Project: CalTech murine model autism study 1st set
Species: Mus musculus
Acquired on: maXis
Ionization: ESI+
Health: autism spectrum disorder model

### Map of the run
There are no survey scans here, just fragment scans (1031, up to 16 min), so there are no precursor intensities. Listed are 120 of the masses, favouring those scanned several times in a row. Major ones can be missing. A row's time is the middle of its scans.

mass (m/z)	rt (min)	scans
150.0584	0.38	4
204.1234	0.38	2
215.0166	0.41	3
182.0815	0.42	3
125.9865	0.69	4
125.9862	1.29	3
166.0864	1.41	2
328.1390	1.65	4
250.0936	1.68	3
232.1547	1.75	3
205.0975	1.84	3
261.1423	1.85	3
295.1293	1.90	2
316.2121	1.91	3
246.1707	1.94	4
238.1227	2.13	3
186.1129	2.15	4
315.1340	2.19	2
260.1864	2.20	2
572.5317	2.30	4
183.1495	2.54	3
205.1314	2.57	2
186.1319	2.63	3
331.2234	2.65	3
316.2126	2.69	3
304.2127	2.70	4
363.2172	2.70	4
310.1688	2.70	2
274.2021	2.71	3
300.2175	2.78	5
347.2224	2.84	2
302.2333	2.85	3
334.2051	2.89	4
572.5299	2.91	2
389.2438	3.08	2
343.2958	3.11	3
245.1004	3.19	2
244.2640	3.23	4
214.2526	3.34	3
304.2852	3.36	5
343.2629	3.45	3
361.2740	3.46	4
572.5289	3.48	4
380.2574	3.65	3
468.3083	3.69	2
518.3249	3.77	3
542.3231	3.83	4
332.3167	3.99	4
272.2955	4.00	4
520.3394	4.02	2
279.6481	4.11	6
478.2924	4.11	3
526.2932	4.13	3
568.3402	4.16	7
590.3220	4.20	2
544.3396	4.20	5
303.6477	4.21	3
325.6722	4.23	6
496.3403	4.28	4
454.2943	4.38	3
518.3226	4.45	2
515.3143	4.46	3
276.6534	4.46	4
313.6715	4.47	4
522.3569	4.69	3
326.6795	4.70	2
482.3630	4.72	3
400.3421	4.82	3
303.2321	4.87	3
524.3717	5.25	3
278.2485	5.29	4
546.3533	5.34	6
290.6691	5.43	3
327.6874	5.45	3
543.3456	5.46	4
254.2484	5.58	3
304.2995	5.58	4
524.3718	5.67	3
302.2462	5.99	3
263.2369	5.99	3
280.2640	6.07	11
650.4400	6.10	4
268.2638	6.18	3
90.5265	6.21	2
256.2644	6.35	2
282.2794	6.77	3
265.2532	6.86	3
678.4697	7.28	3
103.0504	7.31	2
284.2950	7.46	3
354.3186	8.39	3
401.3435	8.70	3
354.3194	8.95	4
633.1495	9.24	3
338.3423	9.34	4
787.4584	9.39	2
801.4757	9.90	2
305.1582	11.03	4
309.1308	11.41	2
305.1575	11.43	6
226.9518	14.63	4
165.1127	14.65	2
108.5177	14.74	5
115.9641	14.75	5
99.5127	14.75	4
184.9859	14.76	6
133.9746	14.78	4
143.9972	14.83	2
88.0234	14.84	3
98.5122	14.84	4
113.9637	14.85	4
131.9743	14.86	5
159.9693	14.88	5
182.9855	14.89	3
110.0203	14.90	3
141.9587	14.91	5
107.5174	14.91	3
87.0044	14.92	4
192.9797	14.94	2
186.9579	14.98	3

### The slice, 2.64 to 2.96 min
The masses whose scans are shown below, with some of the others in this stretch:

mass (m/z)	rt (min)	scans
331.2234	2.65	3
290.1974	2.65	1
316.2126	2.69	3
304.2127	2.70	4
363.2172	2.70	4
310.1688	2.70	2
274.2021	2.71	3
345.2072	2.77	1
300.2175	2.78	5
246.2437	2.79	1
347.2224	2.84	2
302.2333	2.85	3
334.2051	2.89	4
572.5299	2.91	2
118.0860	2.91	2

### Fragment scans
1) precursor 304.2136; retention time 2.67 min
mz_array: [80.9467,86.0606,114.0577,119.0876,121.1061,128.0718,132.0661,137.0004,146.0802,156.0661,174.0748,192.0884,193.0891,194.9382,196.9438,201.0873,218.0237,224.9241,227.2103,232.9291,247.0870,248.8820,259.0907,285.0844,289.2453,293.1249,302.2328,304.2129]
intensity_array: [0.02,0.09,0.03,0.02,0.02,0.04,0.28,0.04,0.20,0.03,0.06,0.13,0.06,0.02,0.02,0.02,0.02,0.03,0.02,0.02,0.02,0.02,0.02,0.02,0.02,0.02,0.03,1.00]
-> Tentative composition C15H30NO5+. A better scan would help confirm this. Confidence 0.72.
Fragment ions:
  86.0606: C4H8NO+
  128.0718: C6H10NO2+
  132.0661: C5H10NO3+
  146.0802: C6H12NO3+
  156.0661: C7H10NO3+
  174.0748: C7H12NO4+
  304.2129: C15H30NO5+ (precursor)

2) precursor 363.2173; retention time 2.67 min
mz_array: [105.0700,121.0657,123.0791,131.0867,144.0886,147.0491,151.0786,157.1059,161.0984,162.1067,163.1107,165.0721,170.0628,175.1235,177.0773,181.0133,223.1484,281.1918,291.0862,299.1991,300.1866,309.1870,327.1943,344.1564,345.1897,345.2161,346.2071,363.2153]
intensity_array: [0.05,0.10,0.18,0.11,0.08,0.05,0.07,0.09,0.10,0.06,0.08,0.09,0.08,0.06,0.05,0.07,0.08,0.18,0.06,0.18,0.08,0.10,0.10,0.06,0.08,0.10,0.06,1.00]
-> Tentative composition C21H31O5+.

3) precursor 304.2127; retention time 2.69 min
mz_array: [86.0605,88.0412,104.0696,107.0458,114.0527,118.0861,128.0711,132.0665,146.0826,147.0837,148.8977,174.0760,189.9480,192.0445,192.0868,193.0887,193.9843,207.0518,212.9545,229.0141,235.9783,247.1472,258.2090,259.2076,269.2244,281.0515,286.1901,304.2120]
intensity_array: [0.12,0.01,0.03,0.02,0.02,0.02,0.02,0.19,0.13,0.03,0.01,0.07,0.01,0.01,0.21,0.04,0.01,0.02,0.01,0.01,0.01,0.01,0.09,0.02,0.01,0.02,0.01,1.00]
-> Neutral losses: CH2O2 to 258.2090. Low-mass fragments fit 118.0861 C5H12NO2+, 104.0696 C4H10NO2+, 86.0605 C4H8NO+.

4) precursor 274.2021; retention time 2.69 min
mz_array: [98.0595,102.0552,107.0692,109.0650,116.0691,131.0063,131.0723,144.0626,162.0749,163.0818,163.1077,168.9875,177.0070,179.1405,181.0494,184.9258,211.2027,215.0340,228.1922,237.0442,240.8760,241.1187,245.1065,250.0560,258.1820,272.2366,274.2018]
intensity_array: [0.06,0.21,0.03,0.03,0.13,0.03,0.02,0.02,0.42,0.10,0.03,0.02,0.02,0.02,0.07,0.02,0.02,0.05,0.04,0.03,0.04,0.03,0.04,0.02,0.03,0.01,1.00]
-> C14H28NO4+; most likely C14H27NO4 as [M+H]+. No structure assigned. A better scan would help confirm this. Confidence 0.79.
Fragment ions:
  98.0595: C5H8NO+
  102.0552: C4H8NO2+
  107.0692: C4H11O3+
  109.0650: C7H9O+
  162.0749: C6H12NO4+
  274.2018: C14H28NO4+ (precursor)

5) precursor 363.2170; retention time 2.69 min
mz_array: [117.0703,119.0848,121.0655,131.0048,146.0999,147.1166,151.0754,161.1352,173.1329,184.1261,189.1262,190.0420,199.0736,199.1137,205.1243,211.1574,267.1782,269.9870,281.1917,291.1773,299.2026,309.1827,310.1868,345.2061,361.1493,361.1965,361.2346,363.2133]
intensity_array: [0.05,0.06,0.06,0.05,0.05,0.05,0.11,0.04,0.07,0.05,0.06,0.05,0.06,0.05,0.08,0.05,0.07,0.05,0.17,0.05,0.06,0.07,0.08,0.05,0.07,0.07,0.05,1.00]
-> Neutral losses: H2O to 345.2061, CH2O2 + H2O to 299.2026. Low-mass fragments fit 173.1329 C13H17+, 147.1166 C11H15+, 121.0655 C8H9O+, 117.0703 C9H9+.

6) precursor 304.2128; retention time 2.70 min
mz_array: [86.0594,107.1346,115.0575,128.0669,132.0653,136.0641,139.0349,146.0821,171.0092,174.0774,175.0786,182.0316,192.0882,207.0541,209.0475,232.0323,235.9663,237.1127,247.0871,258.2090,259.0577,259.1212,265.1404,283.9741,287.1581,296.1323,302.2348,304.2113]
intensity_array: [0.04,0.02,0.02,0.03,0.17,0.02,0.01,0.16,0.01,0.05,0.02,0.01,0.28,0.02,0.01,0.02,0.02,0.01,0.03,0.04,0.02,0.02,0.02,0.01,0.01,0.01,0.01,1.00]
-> Neutral losses: CH2O2 to 258.2090. Low-mass fragments fit 132.0653 C5H10NO3+, 86.0594 C4H8NO+.

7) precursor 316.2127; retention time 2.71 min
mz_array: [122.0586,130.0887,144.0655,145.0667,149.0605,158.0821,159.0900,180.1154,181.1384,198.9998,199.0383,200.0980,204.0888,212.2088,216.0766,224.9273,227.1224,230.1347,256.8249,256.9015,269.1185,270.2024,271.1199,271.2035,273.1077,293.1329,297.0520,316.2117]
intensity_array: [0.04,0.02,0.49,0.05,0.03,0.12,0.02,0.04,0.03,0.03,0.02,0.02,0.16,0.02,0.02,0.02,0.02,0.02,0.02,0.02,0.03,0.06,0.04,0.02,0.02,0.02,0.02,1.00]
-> C16H30NO5+; most likely C16H29NO5 as [M+H]+. No structure assigned. Confidence 0.82.
Fragment ions:
  144.0655: C6H10NO3+
  149.0605: C9H9O2+
  158.0821: C7H12NO3+
  316.2117: C16H30NO5+ (precursor)

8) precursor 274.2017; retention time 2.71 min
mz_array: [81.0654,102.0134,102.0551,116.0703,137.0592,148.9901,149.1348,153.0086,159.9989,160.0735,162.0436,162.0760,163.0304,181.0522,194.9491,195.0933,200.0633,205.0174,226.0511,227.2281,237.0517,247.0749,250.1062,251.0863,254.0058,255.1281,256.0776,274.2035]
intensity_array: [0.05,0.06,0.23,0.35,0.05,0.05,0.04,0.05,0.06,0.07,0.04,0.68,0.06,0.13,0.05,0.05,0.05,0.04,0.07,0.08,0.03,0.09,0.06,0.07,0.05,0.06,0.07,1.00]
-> Tentative composition C14H28NO4+. Confidence 0.59. Class: Carboxylic acids and derivatives.
Fragment ions:
  102.0551: C4H8NO2+
  116.0703: C5H10NO2+
  137.0592: C8H9O2+
  162.0760: C6H12NO4+
  274.2035: C14H28NO4+ (precursor)

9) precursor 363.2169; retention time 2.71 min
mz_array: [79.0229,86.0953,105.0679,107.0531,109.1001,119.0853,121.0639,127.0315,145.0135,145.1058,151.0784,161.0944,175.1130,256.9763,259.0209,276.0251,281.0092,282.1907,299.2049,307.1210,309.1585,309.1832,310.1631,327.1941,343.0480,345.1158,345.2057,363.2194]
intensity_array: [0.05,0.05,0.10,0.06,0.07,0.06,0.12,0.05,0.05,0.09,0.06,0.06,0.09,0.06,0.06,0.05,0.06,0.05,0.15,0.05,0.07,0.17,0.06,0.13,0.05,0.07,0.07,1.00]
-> Neutral losses: H2O to 345.2057. Low-mass fragments fit 119.0853 C9H11+, 86.0953 C5H12N+. Often a marker: 86.0953 (leucine or isoleucine immonium); isomers are possible.

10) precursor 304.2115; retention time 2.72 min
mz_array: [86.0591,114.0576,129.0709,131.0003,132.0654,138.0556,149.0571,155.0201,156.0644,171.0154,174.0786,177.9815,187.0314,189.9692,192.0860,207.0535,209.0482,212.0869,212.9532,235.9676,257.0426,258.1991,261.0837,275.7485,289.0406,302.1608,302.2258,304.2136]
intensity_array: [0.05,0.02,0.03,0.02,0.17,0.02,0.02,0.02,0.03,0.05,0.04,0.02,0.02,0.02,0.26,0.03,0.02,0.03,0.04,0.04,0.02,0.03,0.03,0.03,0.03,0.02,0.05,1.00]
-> C15H30NO5+; most likely C15H29NO5 as [M+H]+. No structure assigned. A better scan would help confirm this. Confidence 0.93.
Fragment ions:
  86.0591: C4H8NO+
  129.0709: C10H9+
  132.0654: C5H10NO3+
  138.0556: C7H8NO2+
  192.0860: C7H14NO5+
  304.2136: C15H30NO5+ (precursor)

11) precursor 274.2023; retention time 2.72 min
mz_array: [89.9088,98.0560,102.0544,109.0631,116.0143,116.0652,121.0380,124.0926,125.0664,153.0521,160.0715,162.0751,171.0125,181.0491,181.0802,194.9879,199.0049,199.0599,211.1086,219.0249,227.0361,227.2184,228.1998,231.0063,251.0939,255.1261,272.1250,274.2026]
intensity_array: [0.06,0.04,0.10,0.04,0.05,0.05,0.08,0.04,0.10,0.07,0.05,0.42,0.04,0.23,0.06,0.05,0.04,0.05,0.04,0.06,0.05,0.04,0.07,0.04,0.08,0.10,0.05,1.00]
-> Tentative composition C14H28NO4+. A better scan would help confirm this.

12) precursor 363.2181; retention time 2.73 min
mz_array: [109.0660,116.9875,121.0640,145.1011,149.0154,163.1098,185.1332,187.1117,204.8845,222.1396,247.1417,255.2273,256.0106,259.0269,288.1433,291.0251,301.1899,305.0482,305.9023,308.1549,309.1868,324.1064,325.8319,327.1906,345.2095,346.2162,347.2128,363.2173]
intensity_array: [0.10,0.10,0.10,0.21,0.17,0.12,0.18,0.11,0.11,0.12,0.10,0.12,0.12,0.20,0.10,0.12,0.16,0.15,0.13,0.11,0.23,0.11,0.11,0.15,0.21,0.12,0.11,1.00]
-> Tentative composition C21H31O5+. A better scan would help confirm this. Much of the strong signal is not assigned to this ion.

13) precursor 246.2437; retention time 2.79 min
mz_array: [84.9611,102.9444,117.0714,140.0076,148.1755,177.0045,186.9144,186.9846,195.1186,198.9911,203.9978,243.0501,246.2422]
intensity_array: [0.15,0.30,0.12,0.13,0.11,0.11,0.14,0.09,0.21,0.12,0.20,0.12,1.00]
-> Tentative composition C14H32NO2+. A better scan would help confirm this.

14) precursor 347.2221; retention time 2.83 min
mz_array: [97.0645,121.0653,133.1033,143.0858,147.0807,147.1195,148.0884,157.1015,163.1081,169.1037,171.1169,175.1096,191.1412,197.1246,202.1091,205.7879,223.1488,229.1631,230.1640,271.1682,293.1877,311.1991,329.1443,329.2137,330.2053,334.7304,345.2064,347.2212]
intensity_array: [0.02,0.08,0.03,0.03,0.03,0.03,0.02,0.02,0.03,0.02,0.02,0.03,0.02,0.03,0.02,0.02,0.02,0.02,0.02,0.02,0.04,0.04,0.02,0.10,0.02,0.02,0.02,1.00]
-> C21H31O4+; most likely C21H30O4 as [M+H]+. No structure assigned.

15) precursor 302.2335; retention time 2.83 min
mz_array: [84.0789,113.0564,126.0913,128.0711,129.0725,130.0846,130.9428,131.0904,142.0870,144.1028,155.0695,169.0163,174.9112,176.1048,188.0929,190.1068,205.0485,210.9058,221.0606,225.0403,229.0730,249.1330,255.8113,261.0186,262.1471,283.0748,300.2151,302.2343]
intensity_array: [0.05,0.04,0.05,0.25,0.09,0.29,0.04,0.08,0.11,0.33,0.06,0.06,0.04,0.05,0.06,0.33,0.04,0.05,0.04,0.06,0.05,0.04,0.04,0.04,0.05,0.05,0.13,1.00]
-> Tentative composition C16H32NO4+.

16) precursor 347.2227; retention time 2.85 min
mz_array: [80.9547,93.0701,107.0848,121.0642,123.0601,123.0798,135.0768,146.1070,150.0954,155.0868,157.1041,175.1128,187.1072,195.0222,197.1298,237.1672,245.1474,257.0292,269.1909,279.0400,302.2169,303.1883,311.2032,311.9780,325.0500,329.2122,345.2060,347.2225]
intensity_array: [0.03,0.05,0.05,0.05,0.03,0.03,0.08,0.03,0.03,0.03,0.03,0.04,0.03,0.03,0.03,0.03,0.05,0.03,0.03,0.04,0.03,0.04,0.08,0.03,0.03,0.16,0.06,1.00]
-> Tentative composition C21H31O4+.

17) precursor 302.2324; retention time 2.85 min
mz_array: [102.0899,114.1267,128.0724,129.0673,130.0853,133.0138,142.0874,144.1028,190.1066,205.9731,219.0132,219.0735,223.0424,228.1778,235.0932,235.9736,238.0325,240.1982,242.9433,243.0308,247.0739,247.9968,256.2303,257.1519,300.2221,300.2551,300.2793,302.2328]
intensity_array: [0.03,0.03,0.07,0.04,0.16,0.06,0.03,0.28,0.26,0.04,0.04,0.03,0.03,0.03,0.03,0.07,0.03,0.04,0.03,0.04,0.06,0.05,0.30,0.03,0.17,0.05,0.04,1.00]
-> C16H32NO4+; most likely C16H31NO4 as [M+H]+. No structure assigned.

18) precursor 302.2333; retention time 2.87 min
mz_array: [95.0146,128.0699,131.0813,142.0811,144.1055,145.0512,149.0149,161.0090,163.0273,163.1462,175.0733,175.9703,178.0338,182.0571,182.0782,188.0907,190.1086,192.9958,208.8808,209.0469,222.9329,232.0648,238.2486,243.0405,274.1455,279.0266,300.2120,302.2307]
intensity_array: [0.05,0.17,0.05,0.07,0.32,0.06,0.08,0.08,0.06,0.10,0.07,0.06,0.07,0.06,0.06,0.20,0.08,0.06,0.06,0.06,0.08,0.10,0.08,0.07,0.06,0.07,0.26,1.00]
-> Tentative composition C16H32NO4+. A better scan would help confirm this.

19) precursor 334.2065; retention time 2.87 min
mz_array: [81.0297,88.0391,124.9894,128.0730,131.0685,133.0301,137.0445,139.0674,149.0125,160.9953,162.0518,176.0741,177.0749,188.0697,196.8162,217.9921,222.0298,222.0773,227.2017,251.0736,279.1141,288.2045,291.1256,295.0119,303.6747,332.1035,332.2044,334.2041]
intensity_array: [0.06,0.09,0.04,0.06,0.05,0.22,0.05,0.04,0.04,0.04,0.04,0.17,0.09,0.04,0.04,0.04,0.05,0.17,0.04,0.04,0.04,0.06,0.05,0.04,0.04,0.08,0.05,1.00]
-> Tentative composition C16H32NO4S+. A better scan would help confirm this.

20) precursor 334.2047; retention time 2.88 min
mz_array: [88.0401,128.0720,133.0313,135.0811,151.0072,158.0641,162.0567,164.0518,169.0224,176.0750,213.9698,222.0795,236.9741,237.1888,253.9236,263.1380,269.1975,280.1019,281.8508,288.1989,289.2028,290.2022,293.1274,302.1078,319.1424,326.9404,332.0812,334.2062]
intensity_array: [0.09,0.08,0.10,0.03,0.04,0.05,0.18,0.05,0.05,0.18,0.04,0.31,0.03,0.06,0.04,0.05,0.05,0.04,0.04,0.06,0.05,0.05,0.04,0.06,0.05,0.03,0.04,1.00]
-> C16H32NO4S+; most likely C16H31NO4S as [M+H]+. No structure assigned. Confidence 0.91. Class: Carboxylic acids and derivatives. A better scan would help confirm this.
Fragment ions:
  88.0401: C3H6NO2+
  133.0313: C5H9O2S+
  135.0811: C9H11O+
  151.0072: C4H7O4S+
  158.0641: C7H12NOS+
  164.0518: C9H10NS+
  176.0750: C7H14NO2S+
  222.0795: C8H16NO4S+
  288.1989: C15H30NO2S+
  334.2062: C16H32NO4S+ (precursor)

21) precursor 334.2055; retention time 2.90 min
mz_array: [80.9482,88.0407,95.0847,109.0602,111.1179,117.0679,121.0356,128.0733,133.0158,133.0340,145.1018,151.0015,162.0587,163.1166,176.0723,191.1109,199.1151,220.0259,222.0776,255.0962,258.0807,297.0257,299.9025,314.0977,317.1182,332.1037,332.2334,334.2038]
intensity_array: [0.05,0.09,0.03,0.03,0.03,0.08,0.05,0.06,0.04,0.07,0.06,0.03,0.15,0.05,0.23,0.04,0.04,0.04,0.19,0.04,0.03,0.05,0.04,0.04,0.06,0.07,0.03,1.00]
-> The ion is C16H32NO4S+. A better scan would help confirm this.

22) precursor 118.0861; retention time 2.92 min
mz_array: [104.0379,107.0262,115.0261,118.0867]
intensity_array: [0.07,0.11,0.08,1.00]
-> The ion is C5H12NO2+.

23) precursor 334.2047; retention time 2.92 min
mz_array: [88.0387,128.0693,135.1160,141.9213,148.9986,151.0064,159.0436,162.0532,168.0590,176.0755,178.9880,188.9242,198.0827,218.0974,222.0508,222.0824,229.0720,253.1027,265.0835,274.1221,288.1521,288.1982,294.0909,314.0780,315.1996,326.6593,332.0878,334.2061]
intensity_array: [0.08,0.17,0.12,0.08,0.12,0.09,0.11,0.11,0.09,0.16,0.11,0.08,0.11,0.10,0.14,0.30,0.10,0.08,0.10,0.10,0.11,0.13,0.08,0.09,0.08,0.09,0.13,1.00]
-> The ion is C16H32NO4S+. A better scan would help confirm this.

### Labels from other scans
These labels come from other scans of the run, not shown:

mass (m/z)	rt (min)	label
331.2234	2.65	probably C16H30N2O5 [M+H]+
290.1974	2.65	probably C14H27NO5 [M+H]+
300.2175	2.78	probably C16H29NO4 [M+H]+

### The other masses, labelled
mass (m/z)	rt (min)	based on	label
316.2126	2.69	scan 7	probably C16H29NO5 [M+H]+
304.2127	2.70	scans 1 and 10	probably C15H29NO5 [M+H]+
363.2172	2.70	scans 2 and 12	tentatively C21H31O5+
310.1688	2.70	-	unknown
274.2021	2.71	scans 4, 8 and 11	probably C14H27NO4 [M+H]+
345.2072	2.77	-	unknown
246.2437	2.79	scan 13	tentatively C14H32NO2+
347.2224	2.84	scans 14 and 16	probably C21H30O4 [M+H]+
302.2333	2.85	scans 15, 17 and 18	probably C16H31NO4 [M+H]+
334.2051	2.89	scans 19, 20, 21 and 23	probably C16H31NO4S [M+H]+
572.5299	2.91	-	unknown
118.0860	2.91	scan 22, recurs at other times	probably C5H12NO2+ (perhaps background, or a peak's tail)